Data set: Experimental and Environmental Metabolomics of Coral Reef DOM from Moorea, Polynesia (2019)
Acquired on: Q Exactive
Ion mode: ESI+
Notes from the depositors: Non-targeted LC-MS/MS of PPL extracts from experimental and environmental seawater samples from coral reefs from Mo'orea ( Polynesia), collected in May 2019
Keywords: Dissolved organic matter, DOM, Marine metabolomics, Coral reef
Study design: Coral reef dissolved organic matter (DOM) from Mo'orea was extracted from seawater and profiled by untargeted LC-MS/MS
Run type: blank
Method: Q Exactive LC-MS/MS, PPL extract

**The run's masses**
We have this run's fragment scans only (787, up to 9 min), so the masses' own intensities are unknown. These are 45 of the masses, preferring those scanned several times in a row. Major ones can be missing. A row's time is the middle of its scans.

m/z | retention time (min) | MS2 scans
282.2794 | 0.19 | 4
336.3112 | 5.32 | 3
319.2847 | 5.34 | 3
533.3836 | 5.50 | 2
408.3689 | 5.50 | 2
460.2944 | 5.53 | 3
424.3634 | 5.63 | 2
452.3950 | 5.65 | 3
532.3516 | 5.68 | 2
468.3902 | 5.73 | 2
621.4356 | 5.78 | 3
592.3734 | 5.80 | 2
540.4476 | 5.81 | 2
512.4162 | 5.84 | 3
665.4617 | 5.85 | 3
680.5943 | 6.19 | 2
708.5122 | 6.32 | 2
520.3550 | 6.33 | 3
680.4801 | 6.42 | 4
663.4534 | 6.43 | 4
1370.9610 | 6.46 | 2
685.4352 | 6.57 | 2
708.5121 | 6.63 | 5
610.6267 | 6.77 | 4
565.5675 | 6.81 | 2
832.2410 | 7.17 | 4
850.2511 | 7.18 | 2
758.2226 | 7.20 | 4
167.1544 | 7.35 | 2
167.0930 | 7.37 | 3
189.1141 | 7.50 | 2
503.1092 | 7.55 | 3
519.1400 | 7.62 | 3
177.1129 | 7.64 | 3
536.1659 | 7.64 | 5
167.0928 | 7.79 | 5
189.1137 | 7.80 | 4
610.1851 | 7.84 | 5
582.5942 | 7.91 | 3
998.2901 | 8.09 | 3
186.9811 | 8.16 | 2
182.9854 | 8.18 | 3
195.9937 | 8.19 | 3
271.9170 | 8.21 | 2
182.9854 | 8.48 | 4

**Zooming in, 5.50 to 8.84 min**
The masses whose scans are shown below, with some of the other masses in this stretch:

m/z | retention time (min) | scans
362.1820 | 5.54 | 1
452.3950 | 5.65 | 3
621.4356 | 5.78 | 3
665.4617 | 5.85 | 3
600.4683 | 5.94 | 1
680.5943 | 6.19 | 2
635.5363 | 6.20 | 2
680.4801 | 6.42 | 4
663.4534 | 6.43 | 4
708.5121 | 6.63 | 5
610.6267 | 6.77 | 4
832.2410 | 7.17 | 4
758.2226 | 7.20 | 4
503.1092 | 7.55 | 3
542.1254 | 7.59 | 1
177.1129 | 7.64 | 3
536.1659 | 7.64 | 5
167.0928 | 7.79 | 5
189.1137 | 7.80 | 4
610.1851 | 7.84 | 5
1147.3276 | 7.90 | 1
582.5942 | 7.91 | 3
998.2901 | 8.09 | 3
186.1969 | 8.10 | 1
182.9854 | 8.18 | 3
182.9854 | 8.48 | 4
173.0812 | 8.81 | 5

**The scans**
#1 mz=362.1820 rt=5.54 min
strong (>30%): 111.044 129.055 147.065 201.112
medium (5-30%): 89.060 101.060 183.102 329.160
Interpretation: Ion C16H28NO8+, likely [M+NH4]+ of C16H24O8; structure open. A better scan would help confirm this.
Candidates for C16H24O8 [M+NH4]+, with the chance of each:
- 1,4,11,14-tetraoxacycloicosane-5,10,15,20-tetrone, O=C1CCCCC(=O)OCCOC(=O)CCCCC(=O)OCCO1, p=0.48
- 1,6,11,16-tetraoxacycloicosane-2,5,12,15-tetrone, O=C1CCC(=O)OCCCCOC(=O)CCC(=O)OCCCCO1, p=0.03
- other, p=0.49
Assigned peaks:
- 89.060 C4H9O2+
- 101.060 C5H9O2+
- 111.044 C6H7O2+
- 129.055 C6H9O3+
- 147.065 C6H11O4+
- 183.102 C10H15O3+ (C6H13NO5 lost)
- 201.112 C10H17O4+ (C6H11NO4 lost)

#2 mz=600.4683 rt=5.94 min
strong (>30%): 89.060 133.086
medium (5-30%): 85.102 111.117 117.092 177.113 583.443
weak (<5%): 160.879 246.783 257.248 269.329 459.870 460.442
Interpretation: Ion formula C30H66NO10+; adduct and structure open. Likely class: Organooxygen compounds. A better scan would help confirm this.
Assigned peaks:
- 85.102 C6H13+
- 89.060 C4H9O2+
- 111.117 C8H15+
- 117.092 C6H13O2+
- 133.086 C6H13O3+
- 177.113 C8H17O4+
- 257.248 C16H33O2+
- 583.443 C30H63O10+ (NH3 lost)

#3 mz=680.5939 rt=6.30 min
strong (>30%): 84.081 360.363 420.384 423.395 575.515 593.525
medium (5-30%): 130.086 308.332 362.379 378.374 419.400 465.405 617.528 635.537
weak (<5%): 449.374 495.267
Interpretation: Precursor loses C2H7N to 635.537. By mass alone: 84.081 C5H10N+. Commonly read as 84.081 (lysine or pipecolate immonium), though other structures fit. Tentative formulas, best first: C40H78N3O5+ 0.11. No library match.

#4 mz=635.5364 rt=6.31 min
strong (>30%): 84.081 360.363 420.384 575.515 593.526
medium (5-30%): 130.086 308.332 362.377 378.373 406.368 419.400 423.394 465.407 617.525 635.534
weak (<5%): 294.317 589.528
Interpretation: Best ion formula, uncertain: C38H71N2O5+.
Assigned peaks:
- 84.081 C5H10N+
- 130.086 C6H12NO2+
- 294.317 C20H40N+
- 308.332 C21H42N+
- 360.363 C25H46N+
- 362.377 C25H48N+
- 378.373 C25H48NO+
- 406.368 C26H48NO2+
- 419.400 C27H51N2O+
- 420.384 C27H50NO2+
- 423.394 C26H51N2O2+
- 465.407 C28H53N2O3+ (C10H18O2 lost)
- 575.515 C36H67N2O3+ (C2H4O2 lost)
- 589.528 C37H69N2O3+ (CH2O2 lost)
- 593.526 C36H69N2O4+ (C2H2O lost)
- 617.525 C38H69N2O4+ (H2O lost)
- 635.534 C38H71N2O5+ (precursor)

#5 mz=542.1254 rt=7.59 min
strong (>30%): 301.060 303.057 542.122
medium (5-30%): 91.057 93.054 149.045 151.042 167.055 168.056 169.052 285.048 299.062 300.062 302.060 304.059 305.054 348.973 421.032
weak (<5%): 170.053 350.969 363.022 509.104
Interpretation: By mass alone: 93.054 C3H9O3+. No confident formula. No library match.

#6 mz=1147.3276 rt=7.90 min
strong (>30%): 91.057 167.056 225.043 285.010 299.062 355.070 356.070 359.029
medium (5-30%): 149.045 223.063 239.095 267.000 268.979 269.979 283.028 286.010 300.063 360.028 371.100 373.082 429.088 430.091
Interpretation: Likely siloxane background ion.

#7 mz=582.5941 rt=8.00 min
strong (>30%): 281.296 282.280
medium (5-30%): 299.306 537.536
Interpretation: [M+NH4]+ of C36H72N2O2; a weak lead is N-[2-(hexadecanoylamino)ethyl]octadecanamide, CCCCCCCCCCCCCCCCCC(=O)NCCNC(=O)CCCCCCCCCCCCCCC or something close to it.
Assigned peaks:
- 281.296 C18H37N2+
- 282.280 C18H36NO+
- 299.306 C18H39N2O+
- 537.536 C34H69N2O2+ (C2H7N lost)

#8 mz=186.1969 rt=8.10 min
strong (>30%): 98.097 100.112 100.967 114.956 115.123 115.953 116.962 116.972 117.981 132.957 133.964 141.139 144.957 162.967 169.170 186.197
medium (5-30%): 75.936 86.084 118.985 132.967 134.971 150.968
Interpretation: Best ion formula, uncertain: C10H24N3+. Some main peaks are unassigned, so the spectrum may be mixed.

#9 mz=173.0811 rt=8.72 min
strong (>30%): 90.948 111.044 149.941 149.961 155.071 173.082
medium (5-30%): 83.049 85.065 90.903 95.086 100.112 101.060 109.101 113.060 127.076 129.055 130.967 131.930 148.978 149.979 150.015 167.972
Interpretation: Best ion formula, uncertain: C8H13O4+. Possibly formed in the source.

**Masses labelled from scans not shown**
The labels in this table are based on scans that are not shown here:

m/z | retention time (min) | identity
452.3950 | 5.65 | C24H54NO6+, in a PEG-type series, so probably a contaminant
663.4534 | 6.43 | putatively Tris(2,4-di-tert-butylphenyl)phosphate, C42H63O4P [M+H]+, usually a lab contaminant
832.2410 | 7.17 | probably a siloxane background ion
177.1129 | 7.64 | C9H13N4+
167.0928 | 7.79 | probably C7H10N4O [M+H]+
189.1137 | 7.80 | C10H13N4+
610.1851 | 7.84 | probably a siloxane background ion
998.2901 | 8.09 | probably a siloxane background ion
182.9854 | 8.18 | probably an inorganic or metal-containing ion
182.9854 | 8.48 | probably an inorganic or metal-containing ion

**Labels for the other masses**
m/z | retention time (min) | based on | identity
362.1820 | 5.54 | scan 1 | probably C16H24O8 [M+NH4]+
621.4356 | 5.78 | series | likely an ethoxylated polymer, one of a series with steps of C2H4O
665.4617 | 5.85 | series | likely an ethoxylated polymer, one of a series with steps of C2H4O
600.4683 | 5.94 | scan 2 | probably C30H66NO10+, in a PEG-type series, so probably a contaminant
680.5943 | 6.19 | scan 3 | no label
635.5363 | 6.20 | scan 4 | tentatively C38H71N2O5+
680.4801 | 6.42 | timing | probably [M+NH4]+ of the molecule that gives 663.4534 (putatively Tris(2,4-di-tert-butylphenyl)phosphate), usually a lab contaminant
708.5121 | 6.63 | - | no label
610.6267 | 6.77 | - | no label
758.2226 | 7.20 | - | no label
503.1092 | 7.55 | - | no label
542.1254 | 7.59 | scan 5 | no label
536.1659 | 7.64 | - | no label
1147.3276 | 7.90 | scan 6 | probably a siloxane background ion
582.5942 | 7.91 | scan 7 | tentatively N-[2-(hexadecanoylamino)ethyl]octadecanamide or an isomer, C36H72N2O2 [M+NH4]+, usually a lab contaminant
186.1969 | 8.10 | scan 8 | tentatively C10H24N3+ (the spectrum may be mixed)
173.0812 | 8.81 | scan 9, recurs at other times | tentatively C8H13O4+ (perhaps background, or a peak's tail)

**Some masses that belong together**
- At 6.43 min, 2 masses probably come from one molecule, putatively Tris(2,4-di-tert-butylphenyl)phosphate (C42H63O4P), usually a lab contaminant: 663.4534 [M+H]+ and 680.4801 [M+NH4]+.